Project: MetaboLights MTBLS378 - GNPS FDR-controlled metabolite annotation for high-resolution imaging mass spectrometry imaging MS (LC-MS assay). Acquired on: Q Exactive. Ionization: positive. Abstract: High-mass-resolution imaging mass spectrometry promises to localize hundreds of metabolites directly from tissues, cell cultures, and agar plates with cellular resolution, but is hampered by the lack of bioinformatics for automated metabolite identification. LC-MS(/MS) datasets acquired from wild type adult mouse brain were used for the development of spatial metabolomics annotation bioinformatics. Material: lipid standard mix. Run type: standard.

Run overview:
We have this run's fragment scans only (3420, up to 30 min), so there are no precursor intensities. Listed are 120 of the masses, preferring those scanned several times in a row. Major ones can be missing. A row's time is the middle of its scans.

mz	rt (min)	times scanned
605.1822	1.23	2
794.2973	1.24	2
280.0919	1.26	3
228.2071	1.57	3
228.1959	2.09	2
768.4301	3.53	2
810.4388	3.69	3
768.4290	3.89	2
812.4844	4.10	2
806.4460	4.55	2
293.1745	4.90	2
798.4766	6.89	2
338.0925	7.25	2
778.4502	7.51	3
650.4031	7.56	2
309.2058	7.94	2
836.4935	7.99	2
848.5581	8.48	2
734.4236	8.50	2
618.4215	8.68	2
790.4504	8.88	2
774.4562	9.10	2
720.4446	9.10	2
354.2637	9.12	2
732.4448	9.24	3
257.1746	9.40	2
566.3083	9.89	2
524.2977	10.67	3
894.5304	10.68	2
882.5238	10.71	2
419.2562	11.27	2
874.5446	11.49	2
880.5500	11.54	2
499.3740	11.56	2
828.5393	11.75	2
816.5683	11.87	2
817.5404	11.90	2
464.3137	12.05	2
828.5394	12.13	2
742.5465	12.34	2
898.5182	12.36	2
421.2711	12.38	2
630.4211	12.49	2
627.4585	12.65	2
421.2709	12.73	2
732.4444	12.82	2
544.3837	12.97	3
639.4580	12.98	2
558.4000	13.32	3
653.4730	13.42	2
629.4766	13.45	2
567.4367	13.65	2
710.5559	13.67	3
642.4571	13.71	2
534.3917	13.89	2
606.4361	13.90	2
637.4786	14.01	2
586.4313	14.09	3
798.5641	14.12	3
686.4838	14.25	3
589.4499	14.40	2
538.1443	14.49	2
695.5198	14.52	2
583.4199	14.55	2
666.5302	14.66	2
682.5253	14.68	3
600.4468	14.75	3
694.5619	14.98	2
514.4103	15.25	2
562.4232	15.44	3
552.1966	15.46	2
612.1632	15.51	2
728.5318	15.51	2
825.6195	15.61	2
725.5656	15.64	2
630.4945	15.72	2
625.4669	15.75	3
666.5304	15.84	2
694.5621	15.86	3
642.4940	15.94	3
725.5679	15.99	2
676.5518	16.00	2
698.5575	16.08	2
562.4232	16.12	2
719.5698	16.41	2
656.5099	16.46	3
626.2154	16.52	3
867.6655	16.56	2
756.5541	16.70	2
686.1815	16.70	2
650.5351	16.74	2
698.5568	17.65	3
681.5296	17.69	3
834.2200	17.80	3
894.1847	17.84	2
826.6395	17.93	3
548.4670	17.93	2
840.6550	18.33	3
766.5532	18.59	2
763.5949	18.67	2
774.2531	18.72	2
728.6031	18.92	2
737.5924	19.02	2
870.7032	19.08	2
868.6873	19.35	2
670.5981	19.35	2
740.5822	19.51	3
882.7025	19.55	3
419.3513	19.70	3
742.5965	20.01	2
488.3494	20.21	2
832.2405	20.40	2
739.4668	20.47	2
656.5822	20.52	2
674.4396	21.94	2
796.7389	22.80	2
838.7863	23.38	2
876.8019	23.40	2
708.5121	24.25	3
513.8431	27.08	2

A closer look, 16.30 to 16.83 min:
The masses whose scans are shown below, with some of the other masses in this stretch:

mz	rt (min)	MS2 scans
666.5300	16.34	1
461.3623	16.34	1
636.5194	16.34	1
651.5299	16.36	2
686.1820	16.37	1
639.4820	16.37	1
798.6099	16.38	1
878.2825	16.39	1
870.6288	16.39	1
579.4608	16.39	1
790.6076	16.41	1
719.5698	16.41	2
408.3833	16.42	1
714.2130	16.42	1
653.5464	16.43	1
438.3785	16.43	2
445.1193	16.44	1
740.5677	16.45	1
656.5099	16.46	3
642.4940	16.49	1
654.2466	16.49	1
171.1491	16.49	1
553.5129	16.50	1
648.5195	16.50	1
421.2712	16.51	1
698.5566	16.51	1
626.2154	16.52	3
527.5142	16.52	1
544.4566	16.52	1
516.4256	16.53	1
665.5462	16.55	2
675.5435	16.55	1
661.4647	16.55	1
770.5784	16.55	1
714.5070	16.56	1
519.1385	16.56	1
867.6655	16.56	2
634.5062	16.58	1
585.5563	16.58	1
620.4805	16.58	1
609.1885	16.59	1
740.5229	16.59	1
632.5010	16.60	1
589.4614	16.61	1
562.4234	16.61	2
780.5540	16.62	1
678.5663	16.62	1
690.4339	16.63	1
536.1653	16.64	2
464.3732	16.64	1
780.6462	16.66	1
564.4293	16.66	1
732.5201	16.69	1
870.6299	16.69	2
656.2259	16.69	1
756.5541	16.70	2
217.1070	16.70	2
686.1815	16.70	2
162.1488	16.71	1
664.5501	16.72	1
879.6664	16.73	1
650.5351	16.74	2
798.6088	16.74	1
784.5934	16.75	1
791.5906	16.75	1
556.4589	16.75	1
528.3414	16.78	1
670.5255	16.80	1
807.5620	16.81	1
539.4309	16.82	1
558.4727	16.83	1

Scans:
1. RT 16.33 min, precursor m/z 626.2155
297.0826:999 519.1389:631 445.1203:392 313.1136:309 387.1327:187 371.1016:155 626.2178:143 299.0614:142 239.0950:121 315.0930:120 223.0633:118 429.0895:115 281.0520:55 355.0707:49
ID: Reads as siloxane background ion. This scan alone may not settle the call.

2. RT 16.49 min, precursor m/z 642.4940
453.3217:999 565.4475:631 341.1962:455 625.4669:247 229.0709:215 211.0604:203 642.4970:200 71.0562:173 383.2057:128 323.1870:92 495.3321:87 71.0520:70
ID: Tentative composition C36H68NO8+. This scan alone may not settle the call.
Peak assignments:
211.0604 = C10H11O5+
229.0709 = C10H13O6+
323.1870 = C18H27O5+
341.1962 = C18H29O6+
453.3217 = C26H45O6+
565.4475 = C34H61O6+
625.4669 = C36H65O8+
642.4970 = C36H68NO8+ (precursor)

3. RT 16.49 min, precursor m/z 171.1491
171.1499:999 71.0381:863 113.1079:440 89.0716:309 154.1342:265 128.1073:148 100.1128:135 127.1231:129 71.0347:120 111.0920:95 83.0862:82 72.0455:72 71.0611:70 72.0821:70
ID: Ion C9H19N2O+, likely [M+H]+ of C9H18N2O; structure open. This scan alone may not settle the call.
Peak assignments:
71.0611 = C3H7N2+
83.0862 = C6H11+
89.0716 = C3H9N2O+
100.1128 = C6H14N+
111.0920 = C6H11N2+
113.1079 = C6H13N2+
127.1231 = C7H15N2+
128.1073 = C7H14NO+
171.1499 = C9H19N2O+ (precursor)

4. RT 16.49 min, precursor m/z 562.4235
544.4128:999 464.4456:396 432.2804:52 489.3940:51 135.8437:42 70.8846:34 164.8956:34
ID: Tentative composition C30H61NO6P+. This scan alone may not settle the call.
Peak assignments:
464.4456 = C30H58NO2+
544.4128 = C30H59NO5P+

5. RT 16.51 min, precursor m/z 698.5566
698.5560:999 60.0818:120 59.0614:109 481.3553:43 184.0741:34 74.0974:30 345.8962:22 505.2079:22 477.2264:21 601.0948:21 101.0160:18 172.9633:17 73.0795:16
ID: Tentative composition C40H76NO8+. This scan alone may not settle the call.

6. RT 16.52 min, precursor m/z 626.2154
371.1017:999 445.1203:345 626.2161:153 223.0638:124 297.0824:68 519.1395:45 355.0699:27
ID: Reads as siloxane background ion. This scan alone may not settle the call.

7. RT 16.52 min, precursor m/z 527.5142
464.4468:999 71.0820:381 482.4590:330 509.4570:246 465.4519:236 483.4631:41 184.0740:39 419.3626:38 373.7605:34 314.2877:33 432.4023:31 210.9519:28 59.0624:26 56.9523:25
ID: Tentatively the lipid Cer 32:1;O2 (C32H63NO3, [M+NH4]+). This scan alone may not settle the call.
Peak assignments:
464.4468 = C30H58NO2+
482.4590 = C30H60NO3+

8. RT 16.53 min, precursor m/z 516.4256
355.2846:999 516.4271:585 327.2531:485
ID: Ion C29H58NO6+, likely [M+NH4]+ of C29H54O6; structure open. Class: Glycerolipids.
Peak assignments:
327.2531 = C19H35O4+
355.2846 = C21H39O4+
516.4271 = C29H58NO6+ (precursor)

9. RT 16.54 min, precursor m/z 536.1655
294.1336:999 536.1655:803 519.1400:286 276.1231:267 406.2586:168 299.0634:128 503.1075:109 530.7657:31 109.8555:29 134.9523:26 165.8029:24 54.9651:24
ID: Reads as siloxane background ion. This scan alone may not settle the call.

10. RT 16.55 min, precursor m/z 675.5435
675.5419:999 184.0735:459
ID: Tentative composition C37H76N2O6P+. This scan alone may not settle the call.

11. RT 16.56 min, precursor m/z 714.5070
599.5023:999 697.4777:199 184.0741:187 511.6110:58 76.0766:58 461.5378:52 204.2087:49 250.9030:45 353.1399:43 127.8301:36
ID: Ion C37H74NNaO8P+, likely [M+Na]+ of C37H74NO8P; structure open. This ion alone may not settle the call.
Peak assignments:
76.0766 = C3H10NO+
697.4777 = C37H71NaO8P+

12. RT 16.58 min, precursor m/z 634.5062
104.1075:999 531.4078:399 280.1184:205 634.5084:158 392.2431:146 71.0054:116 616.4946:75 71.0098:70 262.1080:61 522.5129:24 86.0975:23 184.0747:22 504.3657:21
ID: C38H68NO6+ fits the precursor's mass; [M+H]+ of C38H67NO6. Structure not assigned.
Peak assignments:
104.1075 = C5H14NO+
262.1080 = C14H16NO4+
280.1184 = C14H18NO5+
392.2431 = C22H34NO5+
616.4946 = C38H66NO5+
634.5084 = C38H68NO6+ (precursor)

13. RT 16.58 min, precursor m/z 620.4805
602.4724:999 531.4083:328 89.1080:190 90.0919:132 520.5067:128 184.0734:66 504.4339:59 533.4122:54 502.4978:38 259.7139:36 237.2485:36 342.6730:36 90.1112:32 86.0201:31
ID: Low-mass fragments fit 90.0919 C4H12NO+, 89.1080 C4H13N2+.

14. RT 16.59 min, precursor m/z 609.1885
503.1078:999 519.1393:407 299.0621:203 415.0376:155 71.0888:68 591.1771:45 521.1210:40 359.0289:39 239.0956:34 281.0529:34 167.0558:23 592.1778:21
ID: Reads as siloxane background ion. This scan alone may not settle the call.

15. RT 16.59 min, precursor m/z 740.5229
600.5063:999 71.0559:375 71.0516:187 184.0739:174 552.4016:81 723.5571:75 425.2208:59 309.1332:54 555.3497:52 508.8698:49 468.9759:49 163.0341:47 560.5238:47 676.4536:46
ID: Ion C41H75NO8P+, likely [M+H]+ of C41H74NO8P; structure open. This scan alone may not settle the call.
Peak assignments:
552.4016 = C28H59NO7P+
560.5238 = C33H70NO5+

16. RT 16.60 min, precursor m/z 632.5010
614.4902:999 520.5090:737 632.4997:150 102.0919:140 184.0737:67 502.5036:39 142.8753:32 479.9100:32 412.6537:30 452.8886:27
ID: Tentative composition C35H71NO6P+. This scan alone may not settle the call.
Ranked candidates for C35H70NO6P [M+H]+:
CCCCCCCCCCCCCC=CC(O)C(COP(=O)(O)OC)NC(=O)CCCCCCCCCCCCCCC 28%
CCCCCCCCCCCCCC=CC(OC)C(COP(=O)(O)O)NC(=O)CCCCCCCCCCCCCCC 4%
something else 68%
Peak assignments:
102.0919 = C5H12NO+
520.5090 = C34H66NO2+
614.4902 = C35H69NO5P+
632.4997 = C35H71NO6P+ (precursor)

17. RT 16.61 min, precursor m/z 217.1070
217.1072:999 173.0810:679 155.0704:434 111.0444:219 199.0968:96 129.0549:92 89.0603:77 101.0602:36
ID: [M+H]+ of C10H16O5; best candidate, uncertain: Lactone G (AA-DEG), O=C1CCCCC(=O)OCCOCCO1. This scan alone may not settle the call.
Ranked candidates for C10H16O5 [M+H]+:
Lactone G (AA-DEG), O=C1CCCCC(=O)OCCOCCO1 50%
something else 50%
Peak assignments:
89.0603 = C4H9O2+
101.0602 = C5H9O2+
111.0444 = C6H7O2+
129.0549 = C6H9O3+
155.0704 = C8H11O3+
173.0810 = C8H13O4+
199.0968 = C10H15O4+
217.1072 = C10H17O5+ (precursor)

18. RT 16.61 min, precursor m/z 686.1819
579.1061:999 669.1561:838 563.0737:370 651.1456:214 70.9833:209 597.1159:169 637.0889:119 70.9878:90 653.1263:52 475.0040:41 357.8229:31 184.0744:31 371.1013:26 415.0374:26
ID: Reads as siloxane background ion. This scan alone may not settle the call.

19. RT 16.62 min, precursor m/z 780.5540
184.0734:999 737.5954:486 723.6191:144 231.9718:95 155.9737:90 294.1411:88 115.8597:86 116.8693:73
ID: phosphatidylcholine; PC 36:5; C44H78NO8P; [M+H]+.

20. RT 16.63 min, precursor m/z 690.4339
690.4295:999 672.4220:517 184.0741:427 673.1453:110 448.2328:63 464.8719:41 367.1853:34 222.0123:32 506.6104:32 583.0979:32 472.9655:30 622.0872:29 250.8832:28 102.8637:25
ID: Neutral losses: H2O to 672.4220. Tentative formulas, best first: C35H61N3NaO9+ 0.60. The first would be C35H61N3O9 as [M+Na]+. If C35H61N3NaO9+: assigned ions: 672.4220 C35H59N3NaO8+, 222.0123 C6H5N3NaO5+.

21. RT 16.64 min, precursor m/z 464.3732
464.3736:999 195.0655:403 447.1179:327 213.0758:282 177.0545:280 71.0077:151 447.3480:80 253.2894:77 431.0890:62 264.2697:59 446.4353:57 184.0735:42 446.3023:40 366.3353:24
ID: Tentative composition C28H50NO4+. This scan alone may not settle the call.
Peak assignments:
177.0545 = C10H9O3+
195.0655 = C10H11O4+
253.2894 = C18H37+
264.2697 = C18H34N+
447.3480 = C28H47O4+
464.3736 = C28H50NO4+ (precursor)

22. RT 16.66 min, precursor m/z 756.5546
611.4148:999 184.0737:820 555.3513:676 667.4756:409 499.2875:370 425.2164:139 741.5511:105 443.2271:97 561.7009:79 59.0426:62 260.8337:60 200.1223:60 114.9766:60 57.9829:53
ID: Fragments are those of a phosphatidylcholine. Mass fits PC 34:3, C42H78NO8P, as [M+H]+.

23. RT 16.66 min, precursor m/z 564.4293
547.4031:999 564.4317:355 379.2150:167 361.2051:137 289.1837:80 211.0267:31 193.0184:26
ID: [M+NH4]+ of C30H58O6S; a weak lead is Propanoic acid, 3,3'-sulfonylbis-, didodecyl ester, CCCCCCCCCCCCOC(=O)CCS(=O)(=O)CCC(=O)OCCCCCCCCCCCC or something close to it.
Peak assignments:
289.1837 = C15H29O3S+
379.2150 = C18H35O6S+
547.4031 = C30H59O6S+
564.4317 = C30H62NO6S+ (precursor)

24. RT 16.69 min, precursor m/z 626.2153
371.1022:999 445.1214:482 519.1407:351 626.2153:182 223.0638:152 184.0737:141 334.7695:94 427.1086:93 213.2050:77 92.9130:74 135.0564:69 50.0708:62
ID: Reads as siloxane background ion. This scan alone may not settle the call.

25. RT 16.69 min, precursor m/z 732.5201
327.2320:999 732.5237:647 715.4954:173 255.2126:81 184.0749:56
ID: Ion C46H70NO6+, likely [M+NH4]+ of C46H66O6; structure open. This scan alone may not settle the call.
Ranked candidates for C46H66O6 [M+NH4]+:
CC(C)c1ccc2c(c1)CCC1C(C)(C(=O)OCCOCCOCCOC(=O)C3(C)CCCC4(C)c5ccc(C(C)C)cc5CCC34)CCCC21C 40%
something else 60%
Peak assignments:
327.2320 = C22H31O2+
715.4954 = C46H67O6+
732.5237 = C46H70NO6+ (precursor)

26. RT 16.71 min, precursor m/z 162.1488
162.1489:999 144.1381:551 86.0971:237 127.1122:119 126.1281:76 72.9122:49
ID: Composition C8H20NO2+; not identified further.
Peak assignments:
86.0971 = C5H12N+
126.1281 = C8H16N+
127.1122 = C8H15O+
144.1381 = C8H18NO+
162.1489 = C8H20NO2+ (precursor)

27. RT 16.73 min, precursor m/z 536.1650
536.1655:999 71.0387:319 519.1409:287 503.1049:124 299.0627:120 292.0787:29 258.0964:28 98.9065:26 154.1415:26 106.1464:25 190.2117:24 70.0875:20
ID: Reads as siloxane background ion. This scan alone may not settle the call.

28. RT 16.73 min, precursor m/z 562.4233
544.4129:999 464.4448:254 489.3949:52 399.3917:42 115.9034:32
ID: Neutral losses: H3PO4 to 464.4448. Tentative formulas, best first: C30H61NO6P+ 0.55. The first would be C30H60NO6P as [M+H]+. If C30H61NO6P+: assigned product ions: 544.4129 C30H59NO5P+, 464.4448 C30H58NO2+.

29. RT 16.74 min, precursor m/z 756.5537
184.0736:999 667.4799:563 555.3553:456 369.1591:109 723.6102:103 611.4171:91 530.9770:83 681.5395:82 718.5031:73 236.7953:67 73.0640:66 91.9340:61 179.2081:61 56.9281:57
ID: PC 34:3, C42H78NO8P, [M+H]+; phosphatidylcholine by its class-specific fragments.
Peak assignments:
73.0640 = C4H9O+

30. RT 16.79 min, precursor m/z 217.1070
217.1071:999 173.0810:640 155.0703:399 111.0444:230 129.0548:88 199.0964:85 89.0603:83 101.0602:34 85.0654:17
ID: [M+H]+ of C10H16O5; best candidate, uncertain: Lactone G (AA-DEG), O=C1CCCCC(=O)OCCOCCO1.
Ranked candidates for C10H16O5 [M+H]+:
Lactone G (AA-DEG), O=C1CCCCC(=O)OCCOCCO1 62%
something else 38%
Peak assignments:
89.0603 = C4H9O2+
101.0602 = C5H9O2+
111.0444 = C6H7O2+
129.0548 = C6H9O3+
155.0703 = C8H11O3+
173.0810 = C8H13O4+
199.0964 = C10H15O4+
217.1071 = C10H17O5+ (precursor)

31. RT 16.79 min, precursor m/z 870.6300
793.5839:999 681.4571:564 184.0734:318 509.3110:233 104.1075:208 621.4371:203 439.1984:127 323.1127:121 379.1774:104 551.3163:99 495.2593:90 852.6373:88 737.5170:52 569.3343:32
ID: Tentative composition C48H89NO10P+. This scan alone may not settle the call.

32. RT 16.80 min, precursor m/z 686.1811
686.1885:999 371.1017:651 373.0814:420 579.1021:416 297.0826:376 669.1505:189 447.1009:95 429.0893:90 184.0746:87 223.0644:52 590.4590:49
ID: Reads as siloxane background ion. This scan alone may not settle the call.

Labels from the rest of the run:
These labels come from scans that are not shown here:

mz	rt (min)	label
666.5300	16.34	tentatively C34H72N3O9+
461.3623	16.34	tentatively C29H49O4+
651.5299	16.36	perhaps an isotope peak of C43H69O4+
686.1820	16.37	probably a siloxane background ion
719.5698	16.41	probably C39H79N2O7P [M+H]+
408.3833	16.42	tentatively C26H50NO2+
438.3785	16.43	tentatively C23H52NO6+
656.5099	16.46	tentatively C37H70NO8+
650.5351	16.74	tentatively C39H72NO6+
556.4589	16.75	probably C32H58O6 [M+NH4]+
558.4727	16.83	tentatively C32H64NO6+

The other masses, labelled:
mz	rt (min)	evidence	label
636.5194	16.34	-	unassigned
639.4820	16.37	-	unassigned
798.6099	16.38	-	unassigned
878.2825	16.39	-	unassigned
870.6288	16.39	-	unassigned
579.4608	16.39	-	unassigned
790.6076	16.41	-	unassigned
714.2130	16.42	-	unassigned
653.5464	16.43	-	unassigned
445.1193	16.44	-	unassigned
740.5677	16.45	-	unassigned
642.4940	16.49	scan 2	tentatively C36H68NO8+
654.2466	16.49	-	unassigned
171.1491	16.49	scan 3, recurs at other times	probably C9H18N2O [M+H]+ (perhaps background, or a peak's tail)
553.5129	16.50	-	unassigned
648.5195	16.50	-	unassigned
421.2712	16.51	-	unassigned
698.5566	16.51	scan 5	tentatively C40H76NO8+
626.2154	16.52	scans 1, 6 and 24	probably a siloxane background ion
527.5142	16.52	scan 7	tentatively Cer 32:1;O2, C32H63NO3 [M+NH4]+
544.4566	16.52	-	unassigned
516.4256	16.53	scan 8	probably C29H54O6 [M+NH4]+
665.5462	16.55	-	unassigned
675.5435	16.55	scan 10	tentatively C37H76N2O6P+
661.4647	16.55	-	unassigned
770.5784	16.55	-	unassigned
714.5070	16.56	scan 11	probably C37H74NO8P [M+Na]+
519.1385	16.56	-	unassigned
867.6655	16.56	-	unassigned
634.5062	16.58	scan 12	probably C38H67NO6 [M+H]+
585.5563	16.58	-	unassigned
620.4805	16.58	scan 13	unassigned
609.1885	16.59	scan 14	probably a siloxane background ion
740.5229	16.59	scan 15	probably C41H74NO8P [M+H]+
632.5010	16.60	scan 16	tentatively C35H71NO6P+
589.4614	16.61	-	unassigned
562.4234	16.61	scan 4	tentatively C30H61NO6P+
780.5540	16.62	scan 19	PC 36:5, C44H78NO8P [M+H]+
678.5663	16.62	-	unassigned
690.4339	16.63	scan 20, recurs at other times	unassigned (perhaps background, or a peak's tail)
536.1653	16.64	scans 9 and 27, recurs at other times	probably a siloxane background ion (perhaps background, or a peak's tail)
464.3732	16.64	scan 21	tentatively C28H50NO4+
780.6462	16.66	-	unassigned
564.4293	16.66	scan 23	tentatively Propanoic acid, 3,3'-sulfonylbis-, didodecyl ester or an isomer, C30H58O6S [M+NH4]+, usually a lab contaminant
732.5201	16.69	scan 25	probably C46H66O6 [M+NH4]+
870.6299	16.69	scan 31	tentatively C48H89NO10P+
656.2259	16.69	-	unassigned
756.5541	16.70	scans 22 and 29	PC 34:3, C42H78NO8P [M+H]+
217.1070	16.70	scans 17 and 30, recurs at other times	tentatively Lactone G (AA-DEG), C10H16O5 [M+H]+, usually a lab contaminant (perhaps background, or a peak's tail)
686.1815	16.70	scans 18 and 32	probably a siloxane background ion
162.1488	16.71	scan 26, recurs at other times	C8H20NO2+ (perhaps background, or a peak's tail)
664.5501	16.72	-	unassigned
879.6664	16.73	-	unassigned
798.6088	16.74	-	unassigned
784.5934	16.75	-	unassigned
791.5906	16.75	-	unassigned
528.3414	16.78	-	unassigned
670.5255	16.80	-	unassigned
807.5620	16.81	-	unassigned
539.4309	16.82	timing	probably [M+H]+ of the molecule that gives 556.4589 (C32H58O6)

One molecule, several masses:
- At 16.75 min, 2 masses probably come from one molecule, C32H58O6: 556.4589 [M+NH4]+ and 539.4309 [M+H]+.